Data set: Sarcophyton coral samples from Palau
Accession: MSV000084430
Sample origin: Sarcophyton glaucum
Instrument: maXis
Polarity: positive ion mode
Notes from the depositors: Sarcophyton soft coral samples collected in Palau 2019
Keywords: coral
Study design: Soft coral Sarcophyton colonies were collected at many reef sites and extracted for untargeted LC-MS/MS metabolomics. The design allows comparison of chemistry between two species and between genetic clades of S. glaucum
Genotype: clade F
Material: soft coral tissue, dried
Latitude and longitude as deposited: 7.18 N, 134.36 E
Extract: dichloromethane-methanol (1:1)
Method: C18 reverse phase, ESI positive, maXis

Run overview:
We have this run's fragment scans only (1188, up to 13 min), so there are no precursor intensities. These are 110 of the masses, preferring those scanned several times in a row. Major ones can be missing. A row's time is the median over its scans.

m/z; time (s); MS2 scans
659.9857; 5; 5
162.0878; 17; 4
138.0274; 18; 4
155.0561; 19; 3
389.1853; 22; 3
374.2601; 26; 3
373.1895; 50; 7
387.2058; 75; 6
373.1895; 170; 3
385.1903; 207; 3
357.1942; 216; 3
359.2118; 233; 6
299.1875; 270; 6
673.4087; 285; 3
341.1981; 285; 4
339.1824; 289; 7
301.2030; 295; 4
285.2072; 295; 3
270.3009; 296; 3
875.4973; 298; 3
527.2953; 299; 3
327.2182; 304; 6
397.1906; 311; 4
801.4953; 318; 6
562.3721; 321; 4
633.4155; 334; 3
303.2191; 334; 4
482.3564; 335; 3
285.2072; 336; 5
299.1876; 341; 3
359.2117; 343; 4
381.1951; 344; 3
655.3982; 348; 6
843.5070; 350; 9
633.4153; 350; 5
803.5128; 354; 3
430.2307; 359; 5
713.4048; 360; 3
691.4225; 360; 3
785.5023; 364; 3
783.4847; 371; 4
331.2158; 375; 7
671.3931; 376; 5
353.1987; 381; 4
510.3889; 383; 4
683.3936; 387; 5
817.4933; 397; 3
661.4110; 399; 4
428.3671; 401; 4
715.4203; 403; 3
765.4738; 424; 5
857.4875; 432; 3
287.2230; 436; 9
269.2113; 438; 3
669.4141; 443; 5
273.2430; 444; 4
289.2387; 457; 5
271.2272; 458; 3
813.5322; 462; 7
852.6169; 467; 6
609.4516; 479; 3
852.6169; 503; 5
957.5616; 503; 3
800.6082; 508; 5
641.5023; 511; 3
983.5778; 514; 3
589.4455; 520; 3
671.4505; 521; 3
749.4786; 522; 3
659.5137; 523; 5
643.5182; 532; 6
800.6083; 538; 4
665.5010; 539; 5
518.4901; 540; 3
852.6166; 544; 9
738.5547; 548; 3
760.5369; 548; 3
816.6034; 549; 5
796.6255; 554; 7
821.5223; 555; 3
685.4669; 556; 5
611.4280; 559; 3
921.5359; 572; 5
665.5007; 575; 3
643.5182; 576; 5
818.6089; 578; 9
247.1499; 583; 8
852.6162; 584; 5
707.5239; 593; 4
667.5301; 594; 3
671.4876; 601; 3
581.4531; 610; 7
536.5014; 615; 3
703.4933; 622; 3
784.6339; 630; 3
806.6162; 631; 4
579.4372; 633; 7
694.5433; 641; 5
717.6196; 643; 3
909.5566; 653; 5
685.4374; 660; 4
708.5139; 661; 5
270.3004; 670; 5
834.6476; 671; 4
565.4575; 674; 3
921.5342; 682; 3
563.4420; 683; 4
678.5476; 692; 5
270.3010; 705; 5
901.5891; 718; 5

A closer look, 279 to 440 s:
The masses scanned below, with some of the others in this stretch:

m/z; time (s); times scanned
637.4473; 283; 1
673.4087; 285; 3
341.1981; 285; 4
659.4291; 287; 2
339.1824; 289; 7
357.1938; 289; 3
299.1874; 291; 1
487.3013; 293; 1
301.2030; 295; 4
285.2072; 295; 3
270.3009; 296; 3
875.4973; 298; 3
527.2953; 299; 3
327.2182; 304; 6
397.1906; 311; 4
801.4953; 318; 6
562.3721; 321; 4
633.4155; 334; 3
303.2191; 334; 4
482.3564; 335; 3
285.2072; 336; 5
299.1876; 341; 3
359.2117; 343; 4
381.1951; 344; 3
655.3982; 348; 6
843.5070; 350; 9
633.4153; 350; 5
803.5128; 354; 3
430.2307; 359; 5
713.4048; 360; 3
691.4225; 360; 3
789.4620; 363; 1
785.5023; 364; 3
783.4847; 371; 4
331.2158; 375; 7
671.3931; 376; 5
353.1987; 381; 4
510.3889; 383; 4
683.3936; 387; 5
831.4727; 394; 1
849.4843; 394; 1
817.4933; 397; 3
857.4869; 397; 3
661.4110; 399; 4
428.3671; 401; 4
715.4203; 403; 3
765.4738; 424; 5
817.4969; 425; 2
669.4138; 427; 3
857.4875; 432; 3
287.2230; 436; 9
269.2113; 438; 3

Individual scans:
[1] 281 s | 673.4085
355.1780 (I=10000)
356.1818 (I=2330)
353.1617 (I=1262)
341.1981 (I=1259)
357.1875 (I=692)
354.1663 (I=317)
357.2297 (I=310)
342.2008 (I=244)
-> Ion formula probably C40H58NaO7+. Another ion of the same compound would help confirm this.

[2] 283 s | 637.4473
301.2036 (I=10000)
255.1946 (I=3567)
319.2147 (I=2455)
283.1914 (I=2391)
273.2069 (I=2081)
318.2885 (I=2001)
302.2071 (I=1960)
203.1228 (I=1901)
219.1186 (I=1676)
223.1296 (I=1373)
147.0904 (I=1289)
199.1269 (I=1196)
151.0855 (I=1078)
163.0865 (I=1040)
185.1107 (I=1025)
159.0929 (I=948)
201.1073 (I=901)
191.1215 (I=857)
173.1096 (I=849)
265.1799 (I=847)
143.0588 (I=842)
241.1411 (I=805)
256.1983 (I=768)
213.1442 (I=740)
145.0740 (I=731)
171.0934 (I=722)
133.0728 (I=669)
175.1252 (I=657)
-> Ion formula probably C40H61O6+.

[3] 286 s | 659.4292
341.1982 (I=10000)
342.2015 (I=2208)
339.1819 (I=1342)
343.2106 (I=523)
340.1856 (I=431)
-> Ion formula probably C40H60NaO6+. Another ion of the same compound would help confirm this.

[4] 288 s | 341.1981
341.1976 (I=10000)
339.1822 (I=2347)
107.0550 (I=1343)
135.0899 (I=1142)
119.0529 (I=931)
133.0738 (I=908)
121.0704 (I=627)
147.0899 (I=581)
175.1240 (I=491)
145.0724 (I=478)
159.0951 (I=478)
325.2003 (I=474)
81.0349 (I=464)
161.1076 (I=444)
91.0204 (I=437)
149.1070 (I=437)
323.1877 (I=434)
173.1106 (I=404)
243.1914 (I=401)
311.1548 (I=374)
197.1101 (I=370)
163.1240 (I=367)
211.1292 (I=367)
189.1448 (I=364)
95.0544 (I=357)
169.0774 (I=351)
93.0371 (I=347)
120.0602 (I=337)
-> Ion formula probably C18H29O6+. May be an in-source fragment.

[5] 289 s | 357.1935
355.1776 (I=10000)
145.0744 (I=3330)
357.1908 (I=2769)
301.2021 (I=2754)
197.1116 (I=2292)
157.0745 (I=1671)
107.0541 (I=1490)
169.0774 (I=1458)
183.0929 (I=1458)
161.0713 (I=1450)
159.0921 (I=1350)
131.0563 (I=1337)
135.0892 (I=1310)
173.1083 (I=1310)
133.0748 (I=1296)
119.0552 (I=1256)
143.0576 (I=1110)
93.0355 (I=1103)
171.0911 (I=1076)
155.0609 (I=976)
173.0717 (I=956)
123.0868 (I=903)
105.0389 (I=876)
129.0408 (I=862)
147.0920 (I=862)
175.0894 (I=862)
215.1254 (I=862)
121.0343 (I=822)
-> Small ions: 171.0911 C11H11N2+, 159.0921 C10H11N2+, 155.0609 C10H7N2+, 147.0920 C9H11N2+. No formula scored well. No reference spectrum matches.

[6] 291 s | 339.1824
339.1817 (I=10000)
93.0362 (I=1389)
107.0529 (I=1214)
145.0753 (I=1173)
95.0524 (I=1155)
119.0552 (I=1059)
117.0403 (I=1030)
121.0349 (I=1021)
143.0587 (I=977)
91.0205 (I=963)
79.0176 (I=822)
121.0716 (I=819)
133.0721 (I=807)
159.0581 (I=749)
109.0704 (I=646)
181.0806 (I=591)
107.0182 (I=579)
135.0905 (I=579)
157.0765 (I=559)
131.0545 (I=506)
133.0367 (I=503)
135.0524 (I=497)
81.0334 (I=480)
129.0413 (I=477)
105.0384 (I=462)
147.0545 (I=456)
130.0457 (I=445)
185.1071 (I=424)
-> Ion formula probably C18H27O6+. May be an in-source fragment.

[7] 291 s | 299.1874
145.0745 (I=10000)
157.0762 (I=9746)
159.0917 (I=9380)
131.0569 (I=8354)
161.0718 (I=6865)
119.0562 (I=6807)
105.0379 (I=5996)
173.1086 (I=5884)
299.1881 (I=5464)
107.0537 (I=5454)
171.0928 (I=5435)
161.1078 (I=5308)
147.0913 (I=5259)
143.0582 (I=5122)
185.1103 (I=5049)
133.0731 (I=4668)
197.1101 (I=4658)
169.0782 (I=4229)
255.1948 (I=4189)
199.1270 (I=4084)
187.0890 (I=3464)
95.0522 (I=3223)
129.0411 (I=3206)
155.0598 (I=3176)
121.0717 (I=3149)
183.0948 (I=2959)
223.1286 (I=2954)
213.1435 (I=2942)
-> Small ions: 161.1078 C10H13N2+, 159.0917 C10H11N2+, 157.0762 C10H9N2+, 147.0913 C9H11N2+. No formula scored well. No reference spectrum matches.

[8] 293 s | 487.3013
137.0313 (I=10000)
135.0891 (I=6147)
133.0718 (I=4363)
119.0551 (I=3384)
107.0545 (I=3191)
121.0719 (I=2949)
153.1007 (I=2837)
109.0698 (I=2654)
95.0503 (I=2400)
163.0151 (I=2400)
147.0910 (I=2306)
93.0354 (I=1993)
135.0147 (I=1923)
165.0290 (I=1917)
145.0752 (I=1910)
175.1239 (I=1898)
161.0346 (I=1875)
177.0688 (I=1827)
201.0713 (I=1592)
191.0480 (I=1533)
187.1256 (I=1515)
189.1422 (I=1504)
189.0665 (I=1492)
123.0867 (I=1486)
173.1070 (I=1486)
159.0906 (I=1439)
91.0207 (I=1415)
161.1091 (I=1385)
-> Small ions: 173.1070 C11H13N2+, 147.0910 C9H11N2+. No formula scored well. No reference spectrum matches.

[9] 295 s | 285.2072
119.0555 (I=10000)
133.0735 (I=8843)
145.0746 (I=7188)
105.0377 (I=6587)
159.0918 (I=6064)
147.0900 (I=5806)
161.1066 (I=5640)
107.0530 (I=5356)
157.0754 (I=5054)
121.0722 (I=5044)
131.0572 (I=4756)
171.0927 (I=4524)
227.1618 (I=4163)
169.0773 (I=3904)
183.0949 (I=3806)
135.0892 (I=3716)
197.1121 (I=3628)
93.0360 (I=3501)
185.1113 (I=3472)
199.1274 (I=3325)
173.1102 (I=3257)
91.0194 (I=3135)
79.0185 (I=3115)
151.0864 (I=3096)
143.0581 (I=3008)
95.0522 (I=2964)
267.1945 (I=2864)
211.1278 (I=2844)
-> Small ions: 159.0918 C10H11N2+. No formula scored well. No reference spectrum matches.

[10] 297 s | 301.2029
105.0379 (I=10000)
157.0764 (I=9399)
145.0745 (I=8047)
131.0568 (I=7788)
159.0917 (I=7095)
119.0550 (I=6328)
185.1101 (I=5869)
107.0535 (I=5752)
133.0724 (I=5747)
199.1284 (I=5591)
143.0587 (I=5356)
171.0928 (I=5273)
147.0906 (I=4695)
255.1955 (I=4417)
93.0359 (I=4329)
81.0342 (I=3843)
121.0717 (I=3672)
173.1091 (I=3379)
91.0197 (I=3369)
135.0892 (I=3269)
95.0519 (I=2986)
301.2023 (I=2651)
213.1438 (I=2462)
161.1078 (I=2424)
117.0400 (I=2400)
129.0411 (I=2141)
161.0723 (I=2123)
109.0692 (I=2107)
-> Small ions: 161.1078 C10H13N2+, 159.0917 C10H11N2+, 157.0764 C10H9N2+. No formula scored well. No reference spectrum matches.

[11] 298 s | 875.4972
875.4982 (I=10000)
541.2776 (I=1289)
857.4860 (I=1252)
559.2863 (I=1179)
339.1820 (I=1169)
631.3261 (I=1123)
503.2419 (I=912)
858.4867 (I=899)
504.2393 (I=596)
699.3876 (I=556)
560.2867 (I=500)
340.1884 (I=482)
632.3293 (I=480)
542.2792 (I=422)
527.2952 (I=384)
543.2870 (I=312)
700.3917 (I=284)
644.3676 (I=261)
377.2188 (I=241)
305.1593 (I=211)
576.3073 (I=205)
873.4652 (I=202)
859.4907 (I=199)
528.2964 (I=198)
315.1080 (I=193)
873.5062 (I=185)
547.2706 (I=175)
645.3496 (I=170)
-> Neutral losses: H2O to 857.4860. No formula scored well. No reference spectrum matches.

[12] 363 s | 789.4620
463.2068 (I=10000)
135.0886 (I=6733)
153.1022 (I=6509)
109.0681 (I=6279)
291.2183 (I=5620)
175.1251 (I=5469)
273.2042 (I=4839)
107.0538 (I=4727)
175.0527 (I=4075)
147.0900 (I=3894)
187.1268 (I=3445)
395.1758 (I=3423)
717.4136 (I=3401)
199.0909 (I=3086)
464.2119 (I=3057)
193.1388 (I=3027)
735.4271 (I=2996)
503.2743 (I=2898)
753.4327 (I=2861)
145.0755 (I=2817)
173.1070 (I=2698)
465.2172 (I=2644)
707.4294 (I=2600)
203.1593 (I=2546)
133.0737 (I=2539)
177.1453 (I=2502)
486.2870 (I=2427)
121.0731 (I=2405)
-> Neutral losses: 3 H2O to 735.4271. Small ions: 173.1070 C11H13N2+, 153.1022 C8H13N2O+, 145.0755 C9H9N2+. No formula scored well. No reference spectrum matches.

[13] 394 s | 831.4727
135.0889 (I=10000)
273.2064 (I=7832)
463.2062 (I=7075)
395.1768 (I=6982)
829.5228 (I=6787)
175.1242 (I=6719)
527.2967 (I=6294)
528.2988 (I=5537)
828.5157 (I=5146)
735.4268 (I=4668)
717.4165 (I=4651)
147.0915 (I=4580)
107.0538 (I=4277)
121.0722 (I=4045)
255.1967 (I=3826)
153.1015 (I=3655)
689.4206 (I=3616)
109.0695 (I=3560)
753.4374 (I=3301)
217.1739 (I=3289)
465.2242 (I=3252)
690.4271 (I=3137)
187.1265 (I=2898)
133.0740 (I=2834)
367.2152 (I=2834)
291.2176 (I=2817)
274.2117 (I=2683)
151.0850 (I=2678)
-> Small ions: 147.0915 C9H11N2+. No formula scored well. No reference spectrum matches.

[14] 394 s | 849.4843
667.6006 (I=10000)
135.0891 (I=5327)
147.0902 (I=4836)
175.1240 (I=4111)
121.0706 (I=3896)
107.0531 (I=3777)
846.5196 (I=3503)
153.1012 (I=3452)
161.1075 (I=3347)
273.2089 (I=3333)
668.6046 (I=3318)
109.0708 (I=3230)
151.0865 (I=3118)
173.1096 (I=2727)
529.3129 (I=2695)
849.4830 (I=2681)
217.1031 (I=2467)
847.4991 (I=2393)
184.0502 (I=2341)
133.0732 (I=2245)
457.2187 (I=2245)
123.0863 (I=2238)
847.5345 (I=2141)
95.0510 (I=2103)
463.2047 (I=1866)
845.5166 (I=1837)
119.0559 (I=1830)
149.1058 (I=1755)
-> Small ions: 161.1075 C10H13N2+, 151.0865 C8H11N2O+. No formula scored well. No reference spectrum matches.

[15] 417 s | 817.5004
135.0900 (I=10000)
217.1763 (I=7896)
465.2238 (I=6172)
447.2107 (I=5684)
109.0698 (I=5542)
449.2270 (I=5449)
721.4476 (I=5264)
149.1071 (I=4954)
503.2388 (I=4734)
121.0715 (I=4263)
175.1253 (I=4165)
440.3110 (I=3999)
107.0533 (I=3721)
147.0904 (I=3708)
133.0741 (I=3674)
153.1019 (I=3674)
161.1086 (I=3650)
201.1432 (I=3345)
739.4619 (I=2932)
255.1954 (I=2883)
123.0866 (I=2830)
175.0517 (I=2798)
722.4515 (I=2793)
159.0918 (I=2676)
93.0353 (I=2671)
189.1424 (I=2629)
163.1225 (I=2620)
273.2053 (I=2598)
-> Small ions: 163.1225 C10H15N2+, 159.0918 C10H11N2+, 153.1019 C8H13N2O+, 149.1071 C9H13N2+. No formula scored well. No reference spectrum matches.

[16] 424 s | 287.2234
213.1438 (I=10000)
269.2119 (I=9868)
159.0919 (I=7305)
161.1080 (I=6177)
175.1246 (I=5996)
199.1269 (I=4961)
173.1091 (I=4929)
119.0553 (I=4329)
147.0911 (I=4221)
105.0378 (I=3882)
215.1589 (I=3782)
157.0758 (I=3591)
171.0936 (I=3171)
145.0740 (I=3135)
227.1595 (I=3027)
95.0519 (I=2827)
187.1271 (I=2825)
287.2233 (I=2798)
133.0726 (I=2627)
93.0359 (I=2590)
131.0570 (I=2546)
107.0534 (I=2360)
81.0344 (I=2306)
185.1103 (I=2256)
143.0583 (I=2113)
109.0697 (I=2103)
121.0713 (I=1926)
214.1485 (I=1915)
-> Neutral losses: H2O to 269.2119. Small ions: 159.0919 C10H11N2+, 157.0758 C10H9N2+, 147.0911 C9H11N2+. No formula scored well. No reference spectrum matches.

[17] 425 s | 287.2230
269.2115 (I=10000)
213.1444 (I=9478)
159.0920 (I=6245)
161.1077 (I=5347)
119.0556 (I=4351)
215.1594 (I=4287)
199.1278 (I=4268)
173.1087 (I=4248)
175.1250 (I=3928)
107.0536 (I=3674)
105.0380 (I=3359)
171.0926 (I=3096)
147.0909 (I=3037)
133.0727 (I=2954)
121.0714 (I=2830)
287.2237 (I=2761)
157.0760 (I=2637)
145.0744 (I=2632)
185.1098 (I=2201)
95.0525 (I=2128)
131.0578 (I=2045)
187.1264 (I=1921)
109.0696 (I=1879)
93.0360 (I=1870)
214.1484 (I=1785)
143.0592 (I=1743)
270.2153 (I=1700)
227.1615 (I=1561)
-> Neutral losses: H2O to 269.2115. Small ions: 161.1077 C10H13N2+, 159.0920 C10H11N2+, 157.0760 C10H9N2+. No formula scored well. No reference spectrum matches.

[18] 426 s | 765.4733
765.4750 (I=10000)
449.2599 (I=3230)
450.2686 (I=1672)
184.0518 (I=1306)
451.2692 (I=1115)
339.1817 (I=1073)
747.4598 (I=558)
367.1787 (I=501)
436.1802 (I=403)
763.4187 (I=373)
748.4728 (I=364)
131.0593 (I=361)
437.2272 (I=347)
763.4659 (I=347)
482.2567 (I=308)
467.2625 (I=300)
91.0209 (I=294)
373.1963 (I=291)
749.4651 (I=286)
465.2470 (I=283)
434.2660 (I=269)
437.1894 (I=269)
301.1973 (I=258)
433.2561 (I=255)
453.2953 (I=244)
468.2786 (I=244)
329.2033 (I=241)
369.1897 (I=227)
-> Neutral losses: H2O to 747.4598. No formula scored well. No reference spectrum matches.

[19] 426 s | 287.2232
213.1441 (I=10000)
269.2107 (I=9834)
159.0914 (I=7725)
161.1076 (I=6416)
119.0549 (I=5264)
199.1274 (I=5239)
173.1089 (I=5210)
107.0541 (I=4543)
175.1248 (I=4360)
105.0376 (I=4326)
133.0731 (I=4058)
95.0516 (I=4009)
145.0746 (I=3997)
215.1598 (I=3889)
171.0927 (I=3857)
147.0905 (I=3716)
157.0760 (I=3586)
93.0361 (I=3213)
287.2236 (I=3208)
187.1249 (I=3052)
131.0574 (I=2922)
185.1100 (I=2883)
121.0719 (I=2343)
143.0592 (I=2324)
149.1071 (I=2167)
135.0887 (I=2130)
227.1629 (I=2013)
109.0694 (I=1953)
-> Small ions: 161.1076 C10H13N2+, 159.0914 C10H11N2+, 157.0760 C10H9N2+, 149.1071 C9H13N2+. No formula scored well. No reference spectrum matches.

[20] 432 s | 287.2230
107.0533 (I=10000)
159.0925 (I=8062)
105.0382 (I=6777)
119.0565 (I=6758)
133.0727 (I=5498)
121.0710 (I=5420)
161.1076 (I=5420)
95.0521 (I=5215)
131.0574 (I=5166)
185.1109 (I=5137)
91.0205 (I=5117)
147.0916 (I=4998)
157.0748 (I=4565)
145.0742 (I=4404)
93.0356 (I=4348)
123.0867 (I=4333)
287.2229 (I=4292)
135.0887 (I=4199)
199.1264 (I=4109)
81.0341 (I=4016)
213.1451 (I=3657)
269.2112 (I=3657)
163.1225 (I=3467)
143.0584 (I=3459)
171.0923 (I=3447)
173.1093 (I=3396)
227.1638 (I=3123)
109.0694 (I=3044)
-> Neutral losses: H2O to 269.2112. Small ions: 171.0923 C11H11N2+, 163.1225 C10H15N2+, 161.1076 C10H13N2+, 147.0916 C9H11N2+, 81.0341 C5H5O+. No formula scored well. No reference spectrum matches.

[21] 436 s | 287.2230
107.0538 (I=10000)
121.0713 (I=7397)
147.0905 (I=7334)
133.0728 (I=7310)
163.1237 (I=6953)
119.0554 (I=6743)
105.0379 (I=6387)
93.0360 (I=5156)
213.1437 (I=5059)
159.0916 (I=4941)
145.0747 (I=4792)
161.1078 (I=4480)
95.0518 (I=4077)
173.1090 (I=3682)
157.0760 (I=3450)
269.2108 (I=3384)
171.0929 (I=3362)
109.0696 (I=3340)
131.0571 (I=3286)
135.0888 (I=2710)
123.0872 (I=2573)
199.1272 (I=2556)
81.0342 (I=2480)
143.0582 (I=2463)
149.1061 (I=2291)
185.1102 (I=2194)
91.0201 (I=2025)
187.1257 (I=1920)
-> Neutral losses: H2O to 269.2108. Small ions: 161.1078 C10H13N2+, 159.0916 C10H11N2+, 157.0760 C10H9N2+. No formula scored well. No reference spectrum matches.

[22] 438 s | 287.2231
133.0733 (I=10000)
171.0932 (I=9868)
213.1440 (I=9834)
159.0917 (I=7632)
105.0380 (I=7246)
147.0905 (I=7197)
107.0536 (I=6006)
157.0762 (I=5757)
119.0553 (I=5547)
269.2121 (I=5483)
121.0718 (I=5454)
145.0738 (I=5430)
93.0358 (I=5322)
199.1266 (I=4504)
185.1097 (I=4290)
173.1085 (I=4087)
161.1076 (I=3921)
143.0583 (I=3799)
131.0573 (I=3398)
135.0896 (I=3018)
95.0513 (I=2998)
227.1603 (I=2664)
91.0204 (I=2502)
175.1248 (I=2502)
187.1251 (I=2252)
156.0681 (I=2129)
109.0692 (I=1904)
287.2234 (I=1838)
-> Neutral losses: H2O to 269.2121. Small ions: 161.1076 C10H13N2+, 159.0917 C10H11N2+, 157.0762 C10H9N2+. No formula scored well. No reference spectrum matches.

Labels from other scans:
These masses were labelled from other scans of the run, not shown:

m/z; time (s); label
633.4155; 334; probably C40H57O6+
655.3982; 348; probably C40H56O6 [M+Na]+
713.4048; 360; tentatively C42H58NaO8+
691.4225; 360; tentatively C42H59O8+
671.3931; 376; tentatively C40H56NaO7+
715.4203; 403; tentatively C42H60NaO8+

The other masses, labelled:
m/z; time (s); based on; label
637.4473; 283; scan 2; tentatively C40H61O6+
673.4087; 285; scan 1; tentatively C40H58NaO7+
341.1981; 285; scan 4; tentatively C18H29O6+
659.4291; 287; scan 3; tentatively C40H60NaO6+
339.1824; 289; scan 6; tentatively C18H27O6+
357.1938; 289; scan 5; no label
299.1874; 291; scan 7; no label
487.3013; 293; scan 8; no label
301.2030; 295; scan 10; no label
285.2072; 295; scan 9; no label
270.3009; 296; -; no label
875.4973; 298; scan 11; no label
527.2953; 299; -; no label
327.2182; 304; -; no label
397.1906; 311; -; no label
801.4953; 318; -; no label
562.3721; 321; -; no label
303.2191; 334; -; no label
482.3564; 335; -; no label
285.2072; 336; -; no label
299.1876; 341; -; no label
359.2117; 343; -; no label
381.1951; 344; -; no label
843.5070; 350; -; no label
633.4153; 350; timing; probably [M+H]+ of the molecule that gives 655.3982 (C40H56O6)
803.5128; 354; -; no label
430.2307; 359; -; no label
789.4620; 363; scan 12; no label
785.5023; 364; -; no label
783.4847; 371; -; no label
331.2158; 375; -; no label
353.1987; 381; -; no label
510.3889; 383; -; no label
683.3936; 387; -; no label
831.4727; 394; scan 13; no label
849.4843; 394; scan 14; no label
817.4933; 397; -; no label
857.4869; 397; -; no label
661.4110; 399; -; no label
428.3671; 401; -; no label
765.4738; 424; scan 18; no label
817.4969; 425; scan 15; no label
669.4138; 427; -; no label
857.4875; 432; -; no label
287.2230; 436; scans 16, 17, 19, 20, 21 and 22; no label
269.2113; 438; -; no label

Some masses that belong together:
- At 348 s, 2 masses probably come from one molecule, C40H56O6: 655.3982 [M+Na]+ and 633.4153 [M+H]+.